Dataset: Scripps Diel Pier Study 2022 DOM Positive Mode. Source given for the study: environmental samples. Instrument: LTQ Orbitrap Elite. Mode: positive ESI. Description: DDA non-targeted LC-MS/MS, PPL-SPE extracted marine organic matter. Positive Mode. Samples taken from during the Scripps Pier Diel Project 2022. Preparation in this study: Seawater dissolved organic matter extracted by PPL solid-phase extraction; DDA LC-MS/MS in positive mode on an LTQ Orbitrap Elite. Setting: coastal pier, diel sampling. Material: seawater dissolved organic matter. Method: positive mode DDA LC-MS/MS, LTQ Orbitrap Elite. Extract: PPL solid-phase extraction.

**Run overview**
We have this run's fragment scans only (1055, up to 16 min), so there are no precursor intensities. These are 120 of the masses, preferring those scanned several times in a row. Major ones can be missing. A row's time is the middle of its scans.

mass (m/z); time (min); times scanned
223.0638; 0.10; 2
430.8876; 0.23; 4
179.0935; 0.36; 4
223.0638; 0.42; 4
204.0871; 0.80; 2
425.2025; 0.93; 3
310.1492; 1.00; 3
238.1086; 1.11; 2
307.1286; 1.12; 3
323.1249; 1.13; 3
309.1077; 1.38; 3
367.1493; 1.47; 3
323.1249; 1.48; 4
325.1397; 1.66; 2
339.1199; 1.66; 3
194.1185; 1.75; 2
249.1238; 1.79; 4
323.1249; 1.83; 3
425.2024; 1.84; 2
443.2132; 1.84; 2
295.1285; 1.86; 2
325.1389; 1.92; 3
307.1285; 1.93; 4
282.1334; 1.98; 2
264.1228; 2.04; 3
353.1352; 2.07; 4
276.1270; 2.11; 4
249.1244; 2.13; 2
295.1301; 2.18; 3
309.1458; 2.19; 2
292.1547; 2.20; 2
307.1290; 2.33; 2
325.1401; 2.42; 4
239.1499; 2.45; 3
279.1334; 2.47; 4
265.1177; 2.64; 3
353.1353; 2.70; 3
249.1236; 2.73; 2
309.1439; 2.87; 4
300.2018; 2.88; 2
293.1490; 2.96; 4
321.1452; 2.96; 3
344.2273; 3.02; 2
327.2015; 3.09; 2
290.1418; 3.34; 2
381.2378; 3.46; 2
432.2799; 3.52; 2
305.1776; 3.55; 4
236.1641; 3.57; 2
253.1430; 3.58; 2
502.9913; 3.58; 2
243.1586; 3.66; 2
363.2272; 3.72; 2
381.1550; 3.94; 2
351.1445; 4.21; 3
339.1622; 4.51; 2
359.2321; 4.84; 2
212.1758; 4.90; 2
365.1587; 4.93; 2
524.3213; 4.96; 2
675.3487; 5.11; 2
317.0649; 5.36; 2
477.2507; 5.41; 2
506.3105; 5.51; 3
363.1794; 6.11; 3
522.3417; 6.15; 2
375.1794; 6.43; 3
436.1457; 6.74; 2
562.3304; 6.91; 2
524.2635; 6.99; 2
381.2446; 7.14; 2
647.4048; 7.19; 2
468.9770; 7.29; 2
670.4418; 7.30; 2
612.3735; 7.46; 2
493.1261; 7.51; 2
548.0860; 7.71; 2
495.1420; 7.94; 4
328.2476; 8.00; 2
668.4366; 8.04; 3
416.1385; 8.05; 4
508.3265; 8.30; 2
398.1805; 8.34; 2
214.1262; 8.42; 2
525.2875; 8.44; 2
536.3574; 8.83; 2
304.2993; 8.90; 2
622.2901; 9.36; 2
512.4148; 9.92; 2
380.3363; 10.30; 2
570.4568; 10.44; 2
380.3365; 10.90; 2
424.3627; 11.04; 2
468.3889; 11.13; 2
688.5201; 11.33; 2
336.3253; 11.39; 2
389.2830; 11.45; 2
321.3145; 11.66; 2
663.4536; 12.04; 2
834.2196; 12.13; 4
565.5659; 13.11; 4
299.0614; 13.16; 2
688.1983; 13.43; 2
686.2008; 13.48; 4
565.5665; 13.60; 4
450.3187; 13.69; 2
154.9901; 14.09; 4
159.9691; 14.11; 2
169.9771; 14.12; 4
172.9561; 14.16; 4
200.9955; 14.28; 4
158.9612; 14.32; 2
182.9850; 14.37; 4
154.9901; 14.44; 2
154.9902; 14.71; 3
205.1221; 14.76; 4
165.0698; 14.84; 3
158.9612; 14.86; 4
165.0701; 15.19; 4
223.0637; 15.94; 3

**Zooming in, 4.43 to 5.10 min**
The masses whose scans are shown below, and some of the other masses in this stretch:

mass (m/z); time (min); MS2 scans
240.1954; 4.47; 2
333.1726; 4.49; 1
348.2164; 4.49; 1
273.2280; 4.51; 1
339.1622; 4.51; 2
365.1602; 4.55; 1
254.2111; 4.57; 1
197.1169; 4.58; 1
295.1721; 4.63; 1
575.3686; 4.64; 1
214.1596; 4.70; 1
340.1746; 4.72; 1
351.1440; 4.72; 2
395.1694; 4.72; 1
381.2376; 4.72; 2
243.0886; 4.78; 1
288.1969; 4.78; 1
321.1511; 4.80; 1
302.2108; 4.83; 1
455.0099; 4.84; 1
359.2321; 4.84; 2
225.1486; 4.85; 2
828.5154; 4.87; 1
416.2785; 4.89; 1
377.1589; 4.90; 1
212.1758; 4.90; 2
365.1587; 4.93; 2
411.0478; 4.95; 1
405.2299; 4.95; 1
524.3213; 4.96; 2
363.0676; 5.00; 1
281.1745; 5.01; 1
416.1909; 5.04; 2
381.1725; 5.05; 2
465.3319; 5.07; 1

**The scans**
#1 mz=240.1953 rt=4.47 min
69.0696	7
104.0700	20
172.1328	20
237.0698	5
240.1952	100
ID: Ion formula C14H26NO2+; adduct and structure open. Estimated probability 0.99.
Peak assignments: 69.0696 = C5H9+; 104.0700 = C4H10NO2+; 172.1328 = C9H18NO2+; 240.1952 = C14H26NO2+ (precursor)

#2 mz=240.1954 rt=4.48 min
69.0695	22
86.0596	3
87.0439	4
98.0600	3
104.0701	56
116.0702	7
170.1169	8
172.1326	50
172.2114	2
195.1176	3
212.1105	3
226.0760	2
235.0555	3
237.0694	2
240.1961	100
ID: C14H26NO2+; most likely C14H25NO2 as [M+H]+. No structure assigned. Estimated probability 0.84.
Peak assignments: 69.0695 = C5H9+; 86.0596 = C4H8NO+; 87.0439 = C4H7O2+; 98.0600 = C5H8NO+; 104.0701 = C4H10NO2+; 116.0702 = C5H10NO2+; 170.1169 = C9H16NO2+; 172.1326 = C9H18NO2+; 240.1961 = C14H26NO2+ (precursor)
Chance of each structure for C14H25NO2 [M+H]+: CC(C)=CCN(CC=C(C)C)CCCC(=O)O (in silico) (11%); none of these (89%)

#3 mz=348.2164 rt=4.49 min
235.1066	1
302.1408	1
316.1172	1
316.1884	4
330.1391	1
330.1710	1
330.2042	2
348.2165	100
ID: Ion formula probably C20H30NO4+. Estimated probability 0.69.
Peak assignments: 316.1884 = C19H26NO3+; 330.2042 = C20H28NO3+; 348.2165 = C20H30NO4+ (precursor)

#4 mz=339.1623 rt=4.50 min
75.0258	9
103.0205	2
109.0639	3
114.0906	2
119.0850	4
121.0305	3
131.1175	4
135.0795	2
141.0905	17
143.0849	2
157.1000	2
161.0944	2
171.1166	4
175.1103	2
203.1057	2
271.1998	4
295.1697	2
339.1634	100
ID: Fragments with one fitting formula: 157.1000 C12H13+, 143.0849 C11H11+, 141.0905 C8H13O2+, 135.0795 C9H11O+, 131.1175 C6H15N2O+, 119.0850 C9H11+, 114.0906 C6H12NO+, 109.0639 C7H9O+.

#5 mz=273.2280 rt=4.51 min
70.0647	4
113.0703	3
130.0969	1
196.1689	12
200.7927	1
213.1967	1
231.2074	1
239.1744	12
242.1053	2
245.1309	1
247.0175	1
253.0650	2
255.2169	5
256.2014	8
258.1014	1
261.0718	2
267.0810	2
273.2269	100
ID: Ion formula C13H29N4O2+; adduct and structure open. Estimated probability 0.97.
Peak assignments: 70.0647 = C4H8N+; 113.0703 = C5H9N2O+; 130.0969 = C5H12N3O+; 196.1689 = C12H22NO+; 255.2169 = C13H27N4O+; 256.2014 = C13H26N3O2+; 273.2269 = C13H29N4O2+ (precursor)
Chance of each structure for C13H28N4O2 [M+H]+: CCCCCCCNC(CCCNC(=N)N)C(=O)O (33%); CCCCCC(C)NC(CCCNC(=N)N)C(=O)O (11%); none of these (56%)

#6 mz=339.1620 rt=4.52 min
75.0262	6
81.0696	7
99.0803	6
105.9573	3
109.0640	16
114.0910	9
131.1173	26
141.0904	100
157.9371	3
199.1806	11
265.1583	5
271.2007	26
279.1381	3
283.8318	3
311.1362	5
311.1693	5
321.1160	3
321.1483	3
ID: Candidate ion formulas, none certain: C18H27O4S+, score 0.27. Fragments with one fitting formula: 141.0904 C8H13O2+, 131.1173 C6H15N2O+, 114.0910 C6H12NO+, 109.0640 C7H9O+, 99.0803 C6H11O+, 81.0696 C6H9+.

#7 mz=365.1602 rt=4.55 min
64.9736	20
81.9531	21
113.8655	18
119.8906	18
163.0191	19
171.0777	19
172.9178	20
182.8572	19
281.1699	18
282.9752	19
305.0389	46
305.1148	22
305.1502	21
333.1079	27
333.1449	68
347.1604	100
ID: Ion formula probably C19H25O7+. A better scan would help confirm this.

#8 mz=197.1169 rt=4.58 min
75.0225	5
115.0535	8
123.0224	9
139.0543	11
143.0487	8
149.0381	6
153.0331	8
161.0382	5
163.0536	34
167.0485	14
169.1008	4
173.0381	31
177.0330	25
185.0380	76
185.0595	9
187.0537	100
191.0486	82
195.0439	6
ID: Unknown.

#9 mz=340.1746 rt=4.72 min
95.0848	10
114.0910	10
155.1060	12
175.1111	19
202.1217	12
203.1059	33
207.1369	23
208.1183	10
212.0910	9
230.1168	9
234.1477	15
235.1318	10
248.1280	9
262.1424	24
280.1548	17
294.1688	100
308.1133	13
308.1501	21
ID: C17H26NO6+; most likely C17H25NO6 as [M+H]+. No structure assigned. Estimated probability 0.96. Class: Carboxylic acids and derivatives.
Peak assignments: 95.0848 = C7H11+; 114.0910 = C6H12NO+; 155.1060 = C9H15O2+; 175.1111 = C12H15O+; 202.1217 = C13H16NO+; 203.1059 = C13H15O2+; 207.1369 = C13H19O2+; 212.0910 = C10H14NO4+; 230.1168 = C14H16NO2+; 234.1477 = C14H20NO2+; 235.1318 = C14H19O3+; 262.1424 = C15H20NO3+; 294.1688 = C16H24NO4+

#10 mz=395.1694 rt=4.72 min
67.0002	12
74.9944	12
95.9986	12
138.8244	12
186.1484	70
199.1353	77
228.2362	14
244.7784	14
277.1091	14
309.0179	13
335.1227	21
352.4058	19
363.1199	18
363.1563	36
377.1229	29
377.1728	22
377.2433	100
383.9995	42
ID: Ion formula probably C20H27O8+. This ion alone may not settle the call.

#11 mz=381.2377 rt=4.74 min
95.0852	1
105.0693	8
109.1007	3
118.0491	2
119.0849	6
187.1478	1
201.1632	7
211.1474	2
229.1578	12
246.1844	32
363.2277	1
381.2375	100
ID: Ion C20H33N2O5+; neutral C20H32N2O5, RDBE 6; structure open.
Peak assignments: 95.0852 = C7H11+; 105.0693 = C8H9+; 109.1007 = C8H13+; 118.0491 = C4H8NO3+; 119.0849 = C9H11+; 201.1632 = C15H21+; 229.1578 = C16H21O+; 246.1844 = C16H24NO+; 381.2375 = C20H33N2O5+ (precursor)

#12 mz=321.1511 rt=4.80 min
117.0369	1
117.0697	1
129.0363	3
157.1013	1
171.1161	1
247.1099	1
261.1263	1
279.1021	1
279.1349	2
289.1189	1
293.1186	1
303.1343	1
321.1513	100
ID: Precursor loses C2H4 to 293.1186. Fragments with one fitting formula: 171.1161 C13H15+, 117.0697 C9H9+.

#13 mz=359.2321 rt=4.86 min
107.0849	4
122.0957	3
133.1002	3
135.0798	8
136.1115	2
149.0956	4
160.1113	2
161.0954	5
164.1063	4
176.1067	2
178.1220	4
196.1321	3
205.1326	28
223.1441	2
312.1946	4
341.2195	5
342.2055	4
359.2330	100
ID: Ion formula C21H31N2O3+; adduct and structure open. Estimated probability 0.93.
Peak assignments: 107.0849 = C8H11+; 122.0957 = C8H12N+; 133.1002 = C10H13+; 135.0798 = C9H11O+; 136.1115 = C9H14N+; 149.0956 = C10H13O+; 160.1113 = C11H14N+; 161.0954 = C11H13O+; 164.1063 = C10H14NO+; 176.1067 = C11H14NO+; 178.1220 = C11H16NO+; 196.1321 = C11H18NO2+; 205.1326 = C12H17N2O+; 312.1946 = C20H26NO2+; 342.2055 = C21H28NO3+; 359.2330 = C21H31N2O3+ (precursor)

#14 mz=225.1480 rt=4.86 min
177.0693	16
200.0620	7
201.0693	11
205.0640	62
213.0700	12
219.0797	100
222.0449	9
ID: Ion formula probably C13H21O3+. This spectrum alone may not be enough to confirm it.

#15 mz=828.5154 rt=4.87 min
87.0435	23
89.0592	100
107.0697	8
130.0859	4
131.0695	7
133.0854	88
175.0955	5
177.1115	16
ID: Tentatively OCCOCCOCCOCCOCCOCCOCCOCCOCCOCCOCCOCCOCCOCCOCCOCCOCCOCCO (C36H74O19, [M+NH4]+). Estimated probability 0.69. Class: Organooxygen compounds.
Peak assignments: 87.0435 = C4H7O2+; 89.0592 = C4H9O2+; 107.0697 = C4H11O3+; 131.0695 = C6H11O3+; 133.0854 = C6H13O3+; 175.0955 = C8H15O4+; 177.1115 = C8H17O4+
Chance of each structure for C36H74O19 [M+NH4]+: OCCOCCOCCOCCOCCOCCOCCOCCOCCOCCOCCOCCOCCOCCOCCOCCOCCOCCO (69%); none of these (31%)

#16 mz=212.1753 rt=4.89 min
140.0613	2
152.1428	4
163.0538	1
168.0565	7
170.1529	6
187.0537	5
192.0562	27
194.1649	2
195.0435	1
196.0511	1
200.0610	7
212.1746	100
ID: Ion formula probably C11H22N3O+. This spectrum alone may not be enough to confirm it.

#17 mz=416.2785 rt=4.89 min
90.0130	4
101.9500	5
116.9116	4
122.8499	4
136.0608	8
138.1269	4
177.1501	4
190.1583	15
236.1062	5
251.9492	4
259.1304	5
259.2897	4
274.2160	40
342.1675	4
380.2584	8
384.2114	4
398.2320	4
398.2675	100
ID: C25H38NO4+; most likely C25H37NO4 as [M+H]+. No structure assigned. Estimated probability 0.87.
Peak assignments: 136.0608 = C4H10NO4+; 138.1269 = C9H16N+; 190.1583 = C13H20N+; 274.2160 = C18H28NO+; 398.2675 = C25H36NO3+
Chance of each structure for C25H37NO4 [M+H]+: Cytochrysin B, CC1=CC2C=C(C)C(C)C3C(CC(C)C)NC(=O)C23OC(=O)C=CC(O)CC(C)C1 (7%); Phomacin C, CC1=CC2C=C(C)C(C)C3C(CC(C)C)NC(=O)C23C(=O)C=CC(O)CC(CO)C1 (5%); none of these (88%)

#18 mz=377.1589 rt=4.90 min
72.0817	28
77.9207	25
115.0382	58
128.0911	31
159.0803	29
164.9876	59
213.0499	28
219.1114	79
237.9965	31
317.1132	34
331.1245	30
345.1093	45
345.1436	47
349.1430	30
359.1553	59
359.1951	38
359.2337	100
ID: Ion formula probably C20H25O7+. This spectrum alone may not be enough to confirm it.

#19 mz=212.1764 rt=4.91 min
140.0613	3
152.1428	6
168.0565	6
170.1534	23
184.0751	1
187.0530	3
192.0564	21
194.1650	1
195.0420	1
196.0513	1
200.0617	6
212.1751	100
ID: Fragments with one fitting formula: 170.1534 C10H20NO+, 152.1428 C10H18N+.

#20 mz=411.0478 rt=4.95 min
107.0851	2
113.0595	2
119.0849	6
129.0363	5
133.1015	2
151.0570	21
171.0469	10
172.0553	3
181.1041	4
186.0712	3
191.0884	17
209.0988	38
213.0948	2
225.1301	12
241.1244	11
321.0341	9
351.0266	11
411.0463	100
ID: Candidate ion formulas, none certain: C16H20BrN4O2S+, score 0.37. Precursor loses C2H4O2 to 351.0266. Fragments with one fitting formula: 119.0849 C9H11+, 113.0595 C6H9O2+, 107.0851 C8H11+.

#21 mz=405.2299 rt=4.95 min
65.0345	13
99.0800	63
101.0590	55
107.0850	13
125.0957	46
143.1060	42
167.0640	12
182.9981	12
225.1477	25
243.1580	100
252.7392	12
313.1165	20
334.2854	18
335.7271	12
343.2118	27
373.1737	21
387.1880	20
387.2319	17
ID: Candidate ion formulas, none certain: C20H37O6S+, score 0.56. The first would be C20H36O6S as [M+H]+. Assuming C20H37O6S+: fragments: 243.1580 C13H23O4+, 225.1477 C13H21O3+, 143.1060 C8H15O2+, 125.0957 C8H13O+, 107.0850 C8H11+, 101.0590 C5H9O2+, 99.0800 C6H11O+.

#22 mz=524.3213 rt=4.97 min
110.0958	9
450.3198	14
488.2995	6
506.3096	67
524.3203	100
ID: Ion formula probably C28H46NO8+. Estimated probability 0.85. Class: Steroids and steroid derivatives.
Peak assignments: 110.0958 = C7H12N+; 450.3198 = C26H44NO5+; 488.2995 = C28H42NO6+; 506.3096 = C28H44NO7+; 524.3203 = C28H46NO8+ (precursor)

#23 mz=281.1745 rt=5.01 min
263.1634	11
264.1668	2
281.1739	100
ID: C16H25O4+; most likely C16H24O4 as [M+H]+. No structure assigned. A better scan would help confirm this. Estimated probability 0.74.
Peak assignments: 263.1634 = C16H23O3+; 281.1739 = C16H25O4+ (precursor)

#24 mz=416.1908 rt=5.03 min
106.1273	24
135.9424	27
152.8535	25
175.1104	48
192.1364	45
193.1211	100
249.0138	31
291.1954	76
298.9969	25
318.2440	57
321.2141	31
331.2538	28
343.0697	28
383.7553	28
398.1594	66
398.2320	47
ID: Ion formula probably C19H30NO9+. This ion alone may not settle the call.

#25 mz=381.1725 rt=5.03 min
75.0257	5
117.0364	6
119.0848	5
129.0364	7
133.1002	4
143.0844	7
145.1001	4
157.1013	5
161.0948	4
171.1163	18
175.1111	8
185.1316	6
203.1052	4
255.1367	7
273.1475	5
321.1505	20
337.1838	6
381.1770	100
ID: Candidate ion formulas, none certain: C20H29O5S+, score 0.77. Assuming C20H29O5S+: assigned ions: 321.1505 C18H25O3S+, 273.1475 C17H21O3+, 255.1367 C17H19O2+, 203.1052 C13H15O2+, 185.1316 C14H17+, 175.1111 C12H15O+, 171.1163 C13H15+, 161.0948 C11H13O+, 157.1013 C12H13+, 145.1001 C11H13+, 143.0844 C11H11+, 133.1002 C10H13+, 129.0364 C6H9OS+, 119.0848 C9H11+, 117.0364 C5H9OS+, 75.0257 C3H7S+. Precursor loses C2H4O2 to 321.1505.

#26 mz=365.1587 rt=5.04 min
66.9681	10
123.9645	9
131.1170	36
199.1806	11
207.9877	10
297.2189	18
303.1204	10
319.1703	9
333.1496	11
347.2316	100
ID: Ion formula probably C19H25O7+. A better scan would help confirm this.

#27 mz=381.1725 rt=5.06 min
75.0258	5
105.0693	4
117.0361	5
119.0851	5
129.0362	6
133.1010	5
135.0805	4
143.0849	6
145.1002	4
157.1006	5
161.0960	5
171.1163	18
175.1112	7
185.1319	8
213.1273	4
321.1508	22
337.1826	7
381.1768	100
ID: Candidate ion formulas, none certain: C20H29O5S+, score 0.21. Precursor loses CO2 to 337.1826, C2H4O2 to 321.1508. Fragments with one fitting formula: 171.1163 C13H15+, 157.1006 C12H13+, 145.1002 C11H13+, 143.0849 C11H11+, 133.1010 C10H13+, 119.0851 C9H11+, 105.0693 C8H9+.

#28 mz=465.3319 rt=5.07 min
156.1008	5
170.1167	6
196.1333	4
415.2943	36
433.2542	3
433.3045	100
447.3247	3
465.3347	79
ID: Candidate ion formulas, none certain: C26H45N2O5+, score 0.90. The first would be C26H44N2O5 as [M+H]+. Assuming C26H45N2O5+: assigned product ions: 433.3045 C25H41N2O4+, 415.2943 C25H39N2O3+, 170.1167 C9H16NO2+, 156.1008 C8H14NO2+. Precursor loses CH4O to 433.3045.

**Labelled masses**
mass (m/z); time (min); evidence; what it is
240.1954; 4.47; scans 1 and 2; probably C14H25NO2 [M+H]+
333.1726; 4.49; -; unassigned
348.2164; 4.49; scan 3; tentatively C20H30NO4+
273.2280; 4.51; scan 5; C13H29N4O2+
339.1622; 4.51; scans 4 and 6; unassigned
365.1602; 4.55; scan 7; tentatively C19H25O7+
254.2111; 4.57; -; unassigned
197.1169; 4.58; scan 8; unassigned
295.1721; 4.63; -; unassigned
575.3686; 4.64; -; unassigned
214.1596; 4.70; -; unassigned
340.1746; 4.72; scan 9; probably C17H25NO6 [M+H]+
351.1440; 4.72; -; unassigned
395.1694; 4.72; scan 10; tentatively C20H27O8+
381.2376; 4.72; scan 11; C20H33N2O5+
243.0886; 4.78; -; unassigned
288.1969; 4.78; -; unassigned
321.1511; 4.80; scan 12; unassigned
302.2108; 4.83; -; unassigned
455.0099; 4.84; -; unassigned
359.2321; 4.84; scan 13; C21H31N2O3+
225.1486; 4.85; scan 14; tentatively C13H21O3+
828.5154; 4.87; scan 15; tentatively OCCOCCOCCOCCOCCOCCOCCOCCOCCOCCOCCOCCOCCOCCOCCOCCOCCOCCO, C36H74O19 [M+NH4]+, usually a lab contaminant
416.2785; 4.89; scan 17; probably C25H37NO4 [M+H]+
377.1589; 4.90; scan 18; tentatively C20H25O7+
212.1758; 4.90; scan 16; tentatively C11H22N3O+
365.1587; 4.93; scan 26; tentatively C19H25O7+
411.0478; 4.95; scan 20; unassigned
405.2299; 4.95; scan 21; unassigned
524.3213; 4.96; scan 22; tentatively C28H46NO8+
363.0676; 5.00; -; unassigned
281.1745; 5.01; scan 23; probably C16H24O4 [M+H]+
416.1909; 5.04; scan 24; tentatively C19H30NO9+
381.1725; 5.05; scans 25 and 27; unassigned
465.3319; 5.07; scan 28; unassigned